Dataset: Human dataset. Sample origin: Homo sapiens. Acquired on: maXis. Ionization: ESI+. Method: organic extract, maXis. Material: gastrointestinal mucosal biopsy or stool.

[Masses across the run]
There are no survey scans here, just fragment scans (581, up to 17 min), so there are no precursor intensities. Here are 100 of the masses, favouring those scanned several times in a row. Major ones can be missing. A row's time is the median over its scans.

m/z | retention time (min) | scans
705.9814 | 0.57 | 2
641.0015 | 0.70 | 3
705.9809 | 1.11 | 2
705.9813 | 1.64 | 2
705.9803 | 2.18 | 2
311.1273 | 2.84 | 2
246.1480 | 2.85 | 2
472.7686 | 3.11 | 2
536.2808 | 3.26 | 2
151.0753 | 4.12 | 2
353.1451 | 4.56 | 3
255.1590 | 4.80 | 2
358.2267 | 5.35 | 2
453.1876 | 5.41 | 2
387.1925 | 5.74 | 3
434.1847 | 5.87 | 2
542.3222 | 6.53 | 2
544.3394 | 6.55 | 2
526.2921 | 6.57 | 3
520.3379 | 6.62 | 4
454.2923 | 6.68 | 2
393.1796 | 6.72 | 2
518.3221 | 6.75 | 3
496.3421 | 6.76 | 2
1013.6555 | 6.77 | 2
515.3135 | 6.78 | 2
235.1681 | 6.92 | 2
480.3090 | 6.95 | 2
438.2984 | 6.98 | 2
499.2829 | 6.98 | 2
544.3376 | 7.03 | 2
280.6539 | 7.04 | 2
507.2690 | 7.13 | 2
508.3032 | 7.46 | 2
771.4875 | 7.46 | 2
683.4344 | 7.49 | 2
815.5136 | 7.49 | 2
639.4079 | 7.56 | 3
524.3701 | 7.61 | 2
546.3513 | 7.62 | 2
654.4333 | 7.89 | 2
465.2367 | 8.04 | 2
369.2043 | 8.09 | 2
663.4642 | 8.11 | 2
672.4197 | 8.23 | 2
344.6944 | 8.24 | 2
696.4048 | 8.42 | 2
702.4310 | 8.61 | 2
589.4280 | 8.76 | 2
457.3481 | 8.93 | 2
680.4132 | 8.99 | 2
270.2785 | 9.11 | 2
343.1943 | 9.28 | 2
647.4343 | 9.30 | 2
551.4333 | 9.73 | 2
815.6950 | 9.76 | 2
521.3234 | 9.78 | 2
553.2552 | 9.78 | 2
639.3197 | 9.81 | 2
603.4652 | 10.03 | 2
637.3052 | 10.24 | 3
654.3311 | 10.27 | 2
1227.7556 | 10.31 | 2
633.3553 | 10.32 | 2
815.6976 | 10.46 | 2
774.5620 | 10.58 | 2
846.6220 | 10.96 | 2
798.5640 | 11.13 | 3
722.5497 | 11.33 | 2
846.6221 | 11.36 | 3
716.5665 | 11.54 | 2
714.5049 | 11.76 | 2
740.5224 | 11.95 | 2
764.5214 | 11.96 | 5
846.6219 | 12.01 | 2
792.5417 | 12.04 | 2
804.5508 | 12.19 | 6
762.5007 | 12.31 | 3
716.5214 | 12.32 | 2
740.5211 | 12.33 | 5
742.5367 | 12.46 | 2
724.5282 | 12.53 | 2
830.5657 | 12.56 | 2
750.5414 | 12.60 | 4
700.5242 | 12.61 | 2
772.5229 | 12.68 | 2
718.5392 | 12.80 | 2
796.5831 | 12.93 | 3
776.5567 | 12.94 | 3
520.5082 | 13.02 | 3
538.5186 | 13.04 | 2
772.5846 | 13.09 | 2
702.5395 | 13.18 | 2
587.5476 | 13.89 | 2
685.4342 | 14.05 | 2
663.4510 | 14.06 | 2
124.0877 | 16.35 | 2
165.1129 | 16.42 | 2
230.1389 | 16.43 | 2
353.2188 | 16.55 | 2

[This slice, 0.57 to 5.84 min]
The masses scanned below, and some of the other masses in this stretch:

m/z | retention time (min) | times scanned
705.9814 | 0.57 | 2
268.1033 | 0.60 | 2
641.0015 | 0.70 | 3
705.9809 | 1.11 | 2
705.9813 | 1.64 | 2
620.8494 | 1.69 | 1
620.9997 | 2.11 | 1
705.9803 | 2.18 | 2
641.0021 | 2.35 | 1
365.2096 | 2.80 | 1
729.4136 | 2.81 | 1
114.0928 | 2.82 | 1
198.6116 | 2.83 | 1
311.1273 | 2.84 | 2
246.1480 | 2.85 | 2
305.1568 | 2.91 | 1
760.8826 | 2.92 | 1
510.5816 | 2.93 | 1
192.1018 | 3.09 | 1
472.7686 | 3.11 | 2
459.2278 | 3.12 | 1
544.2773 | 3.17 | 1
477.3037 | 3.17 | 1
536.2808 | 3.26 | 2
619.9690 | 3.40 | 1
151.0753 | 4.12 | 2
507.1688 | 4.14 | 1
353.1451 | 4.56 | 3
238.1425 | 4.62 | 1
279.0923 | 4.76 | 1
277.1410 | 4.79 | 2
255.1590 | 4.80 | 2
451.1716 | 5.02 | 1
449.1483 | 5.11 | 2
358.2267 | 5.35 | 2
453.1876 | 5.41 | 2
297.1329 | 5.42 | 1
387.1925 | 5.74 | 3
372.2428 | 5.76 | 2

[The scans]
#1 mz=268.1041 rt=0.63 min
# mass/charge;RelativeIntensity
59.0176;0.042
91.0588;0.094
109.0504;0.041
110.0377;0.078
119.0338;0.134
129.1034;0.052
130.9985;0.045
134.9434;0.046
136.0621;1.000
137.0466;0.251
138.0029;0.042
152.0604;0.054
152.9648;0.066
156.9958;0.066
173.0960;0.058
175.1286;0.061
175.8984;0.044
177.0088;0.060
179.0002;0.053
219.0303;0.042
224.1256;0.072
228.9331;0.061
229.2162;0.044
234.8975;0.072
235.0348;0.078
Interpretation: Likely formula C10H13N5O4 ([M+H]+, ion C10H14N5O4+). Confidence 0.90. Likely class: Purine nucleosides.
Assigned peaks:
  136.0621: C5H6N5+
Chance of each structure for C10H13N5O4 [M+H]+:
  Adenosine, Nc1ncnc2c1ncn2C1OC(CO)C(O)C1O: 38%
  2-(hydroxymethyl)-5-(2-imino-1H-purin-9-yl)oxolane-3,4-diol, N=c1nc2c(c[nH]1)ncn2C1OC(CO)C(O)C1O: 5%
  none of these: 57%

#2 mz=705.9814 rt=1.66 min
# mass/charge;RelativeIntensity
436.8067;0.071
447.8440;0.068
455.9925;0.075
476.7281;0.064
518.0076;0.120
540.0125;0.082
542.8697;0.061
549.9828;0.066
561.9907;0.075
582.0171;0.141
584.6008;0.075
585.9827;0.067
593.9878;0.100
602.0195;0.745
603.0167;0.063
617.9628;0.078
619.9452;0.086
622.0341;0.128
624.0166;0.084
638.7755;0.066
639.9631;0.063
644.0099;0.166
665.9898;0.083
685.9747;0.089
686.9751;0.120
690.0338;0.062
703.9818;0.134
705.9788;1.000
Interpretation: Ion C19H22FKNO20S2+; neutral C19H22FNO20S2, RDBE 9; structure open.
Assigned peaks:
  602.0195: C17H22FKNO17S+
  619.9452: C15H16FKNO18S2+ (loss of C4H6O2)
  622.0341: C18H21FNO20S+ (loss of CHKS)
  624.0166: C17H22NO20S2+ (loss of C2FK)
  685.9747: C19H21KNO20S2+ (loss of HF)
  705.9788: C19H22FKNO20S2+ (precursor)

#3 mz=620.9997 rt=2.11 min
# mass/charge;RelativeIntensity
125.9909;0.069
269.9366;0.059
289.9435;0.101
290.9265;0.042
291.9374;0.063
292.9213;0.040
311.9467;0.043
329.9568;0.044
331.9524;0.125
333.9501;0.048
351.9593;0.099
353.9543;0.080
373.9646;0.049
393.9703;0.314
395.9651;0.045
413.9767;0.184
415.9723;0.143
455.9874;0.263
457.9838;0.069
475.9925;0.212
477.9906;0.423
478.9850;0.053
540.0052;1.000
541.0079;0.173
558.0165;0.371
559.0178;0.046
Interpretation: Reads as inorganic or metal-containing ion. Confidence 0.80.

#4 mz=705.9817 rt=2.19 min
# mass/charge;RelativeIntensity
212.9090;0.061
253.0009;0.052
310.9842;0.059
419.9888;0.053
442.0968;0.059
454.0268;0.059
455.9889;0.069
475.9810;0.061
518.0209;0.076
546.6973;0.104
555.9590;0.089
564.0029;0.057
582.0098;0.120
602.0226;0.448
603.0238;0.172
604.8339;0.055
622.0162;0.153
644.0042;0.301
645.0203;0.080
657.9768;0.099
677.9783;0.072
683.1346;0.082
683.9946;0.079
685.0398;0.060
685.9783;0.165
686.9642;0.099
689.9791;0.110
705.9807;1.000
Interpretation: Neutral losses: HF to 685.9783, CH4S to 657.9768.

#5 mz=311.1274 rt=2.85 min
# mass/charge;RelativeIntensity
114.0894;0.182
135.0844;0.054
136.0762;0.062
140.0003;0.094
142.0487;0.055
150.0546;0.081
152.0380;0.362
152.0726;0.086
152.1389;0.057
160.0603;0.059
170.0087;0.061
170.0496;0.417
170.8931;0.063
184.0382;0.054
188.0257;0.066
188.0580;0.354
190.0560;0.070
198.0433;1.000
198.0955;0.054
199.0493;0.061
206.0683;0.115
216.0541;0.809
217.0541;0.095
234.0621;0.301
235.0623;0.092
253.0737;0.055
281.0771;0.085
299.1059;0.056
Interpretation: Fragments with one fitting formula: 136.0762 C8H10NO+.

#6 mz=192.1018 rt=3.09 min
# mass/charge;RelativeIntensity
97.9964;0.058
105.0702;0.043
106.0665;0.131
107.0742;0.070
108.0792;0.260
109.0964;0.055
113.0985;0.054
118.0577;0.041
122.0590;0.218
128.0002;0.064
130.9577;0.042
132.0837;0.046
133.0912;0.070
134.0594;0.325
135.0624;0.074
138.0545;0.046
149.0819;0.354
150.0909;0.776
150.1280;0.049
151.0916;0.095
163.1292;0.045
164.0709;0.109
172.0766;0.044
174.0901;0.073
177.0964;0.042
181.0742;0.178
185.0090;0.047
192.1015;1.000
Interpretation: Ion formula C11H14NO2+; adduct and structure open. Confidence 1.00. Likely class: Pyridines and derivatives.
Assigned peaks:
  105.0702: C8H9+ (loss of C3H5NO2)
  108.0792: C7H10N+ (loss of C4H4O2)
  122.0590: C7H8NO+ (loss of C4H6O)
  134.0594: C8H8NO+ (loss of C3H6O)
  138.0545: C7H8NO2+ (loss of C4H6)
  150.0909: C9H12NO+ (loss of C2H2O)
  164.0709: C9H10NO2+ (loss of C2H4)
  174.0901: C11H12NO+ (loss of H2O)
  192.1015: C11H14NO2+ (precursor)

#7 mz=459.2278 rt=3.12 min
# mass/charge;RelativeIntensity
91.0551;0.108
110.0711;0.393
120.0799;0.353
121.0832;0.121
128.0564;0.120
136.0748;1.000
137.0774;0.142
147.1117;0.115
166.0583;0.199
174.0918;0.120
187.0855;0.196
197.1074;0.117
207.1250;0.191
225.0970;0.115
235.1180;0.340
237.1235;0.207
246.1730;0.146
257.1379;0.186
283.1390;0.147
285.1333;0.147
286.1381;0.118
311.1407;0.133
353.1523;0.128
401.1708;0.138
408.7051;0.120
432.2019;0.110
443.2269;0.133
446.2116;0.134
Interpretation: Fragments with one fitting formula: 147.1117 C6H15N2O2+, 91.0551 C7H7+.

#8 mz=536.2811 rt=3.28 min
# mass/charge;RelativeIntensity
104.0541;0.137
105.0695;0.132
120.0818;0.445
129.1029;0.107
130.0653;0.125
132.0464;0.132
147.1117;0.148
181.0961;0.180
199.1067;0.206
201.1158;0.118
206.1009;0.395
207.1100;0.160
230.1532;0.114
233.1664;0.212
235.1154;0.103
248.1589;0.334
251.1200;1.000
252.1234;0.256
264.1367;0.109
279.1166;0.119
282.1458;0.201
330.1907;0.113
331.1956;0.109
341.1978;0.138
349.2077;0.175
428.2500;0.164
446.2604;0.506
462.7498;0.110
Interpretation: Fragments with one fitting formula: 147.1117 C6H15N2O2+, 130.0653 C9H8N+, 129.1029 C6H13N2O+, 105.0695 C8H9+.

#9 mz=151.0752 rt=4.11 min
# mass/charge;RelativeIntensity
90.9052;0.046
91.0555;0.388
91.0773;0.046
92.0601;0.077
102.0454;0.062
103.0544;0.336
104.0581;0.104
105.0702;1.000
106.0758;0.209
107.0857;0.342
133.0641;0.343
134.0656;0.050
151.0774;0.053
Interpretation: Neutral losses: H2O to 133.0641, CO2 to 107.0857, CH2O2 to 105.0702. Fragments with one fitting formula: 107.0857 C8H11+, 105.0702 C8H9+, 103.0544 C8H7+.

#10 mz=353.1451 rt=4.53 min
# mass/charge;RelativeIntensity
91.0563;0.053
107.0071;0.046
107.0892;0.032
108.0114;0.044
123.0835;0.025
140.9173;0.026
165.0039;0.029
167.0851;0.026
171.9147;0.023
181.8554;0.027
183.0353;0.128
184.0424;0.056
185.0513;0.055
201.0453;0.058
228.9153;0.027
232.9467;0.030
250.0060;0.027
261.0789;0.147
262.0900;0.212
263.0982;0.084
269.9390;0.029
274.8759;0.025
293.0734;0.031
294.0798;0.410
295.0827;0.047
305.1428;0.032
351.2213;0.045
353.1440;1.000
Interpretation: Ion formula C25H22P+; adduct and structure open.

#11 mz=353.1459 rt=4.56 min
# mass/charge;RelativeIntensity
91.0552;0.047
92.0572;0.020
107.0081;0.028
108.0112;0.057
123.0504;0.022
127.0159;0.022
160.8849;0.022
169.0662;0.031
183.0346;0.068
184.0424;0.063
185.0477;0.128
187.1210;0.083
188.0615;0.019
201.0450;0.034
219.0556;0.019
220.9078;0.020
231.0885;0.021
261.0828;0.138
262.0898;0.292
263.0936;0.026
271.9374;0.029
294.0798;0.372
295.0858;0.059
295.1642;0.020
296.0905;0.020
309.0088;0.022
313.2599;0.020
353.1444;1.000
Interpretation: Ion formula C25H22P+; adduct and structure open.

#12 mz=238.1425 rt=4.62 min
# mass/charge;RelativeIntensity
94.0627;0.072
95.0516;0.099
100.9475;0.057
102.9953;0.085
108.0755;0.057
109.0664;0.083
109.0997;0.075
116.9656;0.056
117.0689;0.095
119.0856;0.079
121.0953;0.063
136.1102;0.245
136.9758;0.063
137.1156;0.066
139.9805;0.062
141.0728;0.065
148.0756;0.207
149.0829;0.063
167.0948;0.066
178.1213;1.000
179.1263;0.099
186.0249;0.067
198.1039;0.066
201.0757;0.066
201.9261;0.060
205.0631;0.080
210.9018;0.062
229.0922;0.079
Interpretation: Ion formula probably C13H20NO3+. Confidence 0.52.
Assigned peaks:
  109.0997: C8H13+
  117.0689: C9H9+
  119.0856: C9H11+
  148.0756: C9H10NO+ (loss of C4H10O2)
  178.1213: C11H16NO+ (loss of C2H4O2)

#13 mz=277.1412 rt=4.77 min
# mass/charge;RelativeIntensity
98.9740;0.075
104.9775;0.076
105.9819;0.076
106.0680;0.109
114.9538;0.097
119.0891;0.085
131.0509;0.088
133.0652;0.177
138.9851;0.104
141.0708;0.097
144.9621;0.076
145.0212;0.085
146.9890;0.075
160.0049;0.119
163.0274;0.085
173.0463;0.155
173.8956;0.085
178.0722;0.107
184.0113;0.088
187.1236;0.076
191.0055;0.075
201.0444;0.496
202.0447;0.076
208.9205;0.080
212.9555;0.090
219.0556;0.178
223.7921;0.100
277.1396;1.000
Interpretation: Ion formula C14H22NaO4+; adduct and structure open. Another ion of the same compound would help confirm this. Some main peaks are unassigned, so the spectrum may be mixed.

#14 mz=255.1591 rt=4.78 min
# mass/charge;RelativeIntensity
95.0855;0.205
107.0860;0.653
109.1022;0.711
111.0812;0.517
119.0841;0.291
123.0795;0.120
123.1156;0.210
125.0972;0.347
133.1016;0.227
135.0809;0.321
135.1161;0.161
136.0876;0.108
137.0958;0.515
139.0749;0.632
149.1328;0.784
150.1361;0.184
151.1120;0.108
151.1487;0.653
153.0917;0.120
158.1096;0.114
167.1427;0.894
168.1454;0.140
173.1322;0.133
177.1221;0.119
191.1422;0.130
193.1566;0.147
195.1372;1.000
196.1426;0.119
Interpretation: Ion formula C14H23O4+; adduct and structure open. Confidence 1.00.
Assigned peaks:
  95.0855: C7H11+
  107.0860: C8H11+
  109.1022: C8H13+
  111.0812: C7H11O+
  119.0841: C9H11+
  123.0795: C8H11O+
  123.1156: C9H15+
  133.1016: C10H13+
  135.0809: C9H11O+
  135.1161: C10H15+
  137.0958: C9H13O+
  139.0749: C8H11O2+
  149.1328: C11H17+
  151.1120: C10H15O+
  151.1487: C11H19+
  153.0917: C9H13O2+
  167.1427: C11H19O+ (loss of C3H4O3)
  173.1322: C13H17+
  191.1422: C13H19O+ (loss of CH2O2 + H2O)
  193.1566: C13H21O+ (loss of CH2O3)
  195.1372: C12H19O2+ (loss of C2H4O2)

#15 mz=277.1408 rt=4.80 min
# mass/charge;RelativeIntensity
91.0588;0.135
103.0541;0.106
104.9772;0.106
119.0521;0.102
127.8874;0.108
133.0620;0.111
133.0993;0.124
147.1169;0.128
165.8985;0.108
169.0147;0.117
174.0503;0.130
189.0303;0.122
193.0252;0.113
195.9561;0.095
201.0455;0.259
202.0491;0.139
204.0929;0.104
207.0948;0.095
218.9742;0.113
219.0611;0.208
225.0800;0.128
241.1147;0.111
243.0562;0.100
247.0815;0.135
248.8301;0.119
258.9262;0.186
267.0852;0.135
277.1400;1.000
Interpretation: Ion formula C14H22NaO4+; adduct and structure open. Another ion of the same compound would help confirm this. Some main peaks are unassigned, so the spectrum may be mixed.

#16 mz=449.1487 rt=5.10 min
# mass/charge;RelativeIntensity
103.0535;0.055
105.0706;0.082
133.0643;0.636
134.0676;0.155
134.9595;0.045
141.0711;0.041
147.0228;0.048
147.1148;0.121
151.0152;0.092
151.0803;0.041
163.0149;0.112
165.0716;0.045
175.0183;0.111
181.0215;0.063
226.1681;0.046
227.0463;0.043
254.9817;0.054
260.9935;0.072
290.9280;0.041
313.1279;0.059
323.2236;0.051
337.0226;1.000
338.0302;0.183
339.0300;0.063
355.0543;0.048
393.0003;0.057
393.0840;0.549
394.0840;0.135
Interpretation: Neutral losses: C4H8 to 393.0840. Fragments with one fitting formula: 105.0706 C8H9+.

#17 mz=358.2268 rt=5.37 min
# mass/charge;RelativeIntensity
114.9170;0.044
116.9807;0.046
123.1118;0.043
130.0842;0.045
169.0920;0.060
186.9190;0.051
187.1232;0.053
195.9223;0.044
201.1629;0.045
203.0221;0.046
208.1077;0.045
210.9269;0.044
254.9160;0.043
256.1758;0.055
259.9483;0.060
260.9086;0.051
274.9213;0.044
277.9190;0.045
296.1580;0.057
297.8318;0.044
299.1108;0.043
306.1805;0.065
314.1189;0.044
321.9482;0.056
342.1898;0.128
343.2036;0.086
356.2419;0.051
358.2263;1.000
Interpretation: Ion formula probably C24H28N3+.

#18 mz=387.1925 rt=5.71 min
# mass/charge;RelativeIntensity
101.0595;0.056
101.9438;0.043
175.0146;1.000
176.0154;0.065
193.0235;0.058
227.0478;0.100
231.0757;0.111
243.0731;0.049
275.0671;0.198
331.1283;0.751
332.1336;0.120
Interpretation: Ion formula probably C19H32O6P+. Confidence 0.66.
Assigned peaks:
  101.0595: C5H9O2+
  175.0146: C6H8O4P+
  227.0478: C10H12O4P+
  231.0757: C10H16O4P+
  275.0671: C11H16O6P+
  331.1283: C15H24O6P+ (loss of C4H8)
Chance of each structure for C19H31O6P [M+H]+:
  CC(C)(C)c1ccc(OP2(=O)OCC(CO)(CO)CO2)c(C(C)(C)C)c1 (in silico): 18%
  none of these: 82%

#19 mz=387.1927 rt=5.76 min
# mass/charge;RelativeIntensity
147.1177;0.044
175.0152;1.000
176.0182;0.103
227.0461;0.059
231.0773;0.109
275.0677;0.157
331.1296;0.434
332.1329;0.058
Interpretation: Ion formula probably C19H32O6P+. Confidence 0.66.
Assigned peaks:
  147.1177: C11H15+
  175.0152: C6H8O4P+
  227.0461: C10H12O4P+
  231.0773: C10H16O4P+
  275.0677: C11H16O6P+
  331.1296: C15H24O6P+ (loss of C4H8)
Chance of each structure for C19H31O6P [M+H]+:
  CC(C)(C)c1ccc(OP2(=O)OCC(CO)(CO)CO2)c(C(C)(C)C)c1 (in silico): 18%
  none of these: 82%

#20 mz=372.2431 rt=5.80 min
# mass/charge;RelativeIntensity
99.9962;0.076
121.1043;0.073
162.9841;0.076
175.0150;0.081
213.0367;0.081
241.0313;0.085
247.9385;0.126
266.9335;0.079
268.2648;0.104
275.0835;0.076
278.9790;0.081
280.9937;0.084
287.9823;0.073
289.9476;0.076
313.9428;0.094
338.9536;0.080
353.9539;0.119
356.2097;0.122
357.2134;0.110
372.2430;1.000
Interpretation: Ion formula probably C25H30N3+. A better scan would help confirm this.

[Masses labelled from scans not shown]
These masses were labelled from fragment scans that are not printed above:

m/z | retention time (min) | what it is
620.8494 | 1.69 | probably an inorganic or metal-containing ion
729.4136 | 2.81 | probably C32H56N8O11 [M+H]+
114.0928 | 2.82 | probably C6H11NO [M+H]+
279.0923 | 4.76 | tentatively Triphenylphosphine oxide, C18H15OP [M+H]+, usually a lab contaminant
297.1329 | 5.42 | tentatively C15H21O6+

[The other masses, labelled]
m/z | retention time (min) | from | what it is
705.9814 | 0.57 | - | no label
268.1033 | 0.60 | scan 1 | probably C10H13N5O4 [M+H]+
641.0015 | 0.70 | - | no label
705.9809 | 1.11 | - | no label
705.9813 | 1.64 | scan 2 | C19H22FKNO20S2+
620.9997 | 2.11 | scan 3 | probably an inorganic or metal-containing ion
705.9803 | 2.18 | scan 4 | no label
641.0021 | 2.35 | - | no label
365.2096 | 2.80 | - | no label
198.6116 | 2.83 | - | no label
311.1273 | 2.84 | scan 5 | no label
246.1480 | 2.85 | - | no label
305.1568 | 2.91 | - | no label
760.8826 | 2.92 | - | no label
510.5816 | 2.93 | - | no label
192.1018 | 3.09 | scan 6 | C11H14NO2+
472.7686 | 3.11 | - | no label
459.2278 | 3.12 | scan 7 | no label
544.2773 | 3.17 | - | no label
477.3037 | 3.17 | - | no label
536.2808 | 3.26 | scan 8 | no label
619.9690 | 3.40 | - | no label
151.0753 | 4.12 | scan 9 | no label
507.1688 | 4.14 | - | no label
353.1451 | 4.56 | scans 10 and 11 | probably C25H22P+
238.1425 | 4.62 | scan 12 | tentatively C13H20NO3+
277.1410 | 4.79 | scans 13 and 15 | probably C14H22NaO4+ (the spectrum may be mixed)
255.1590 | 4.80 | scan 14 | C14H23O4+
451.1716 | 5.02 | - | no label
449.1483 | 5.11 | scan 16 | no label
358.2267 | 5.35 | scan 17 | tentatively C24H28N3+
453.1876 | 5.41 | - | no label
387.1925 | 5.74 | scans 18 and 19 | tentatively C19H32O6P+
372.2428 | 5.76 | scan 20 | tentatively C25H30N3+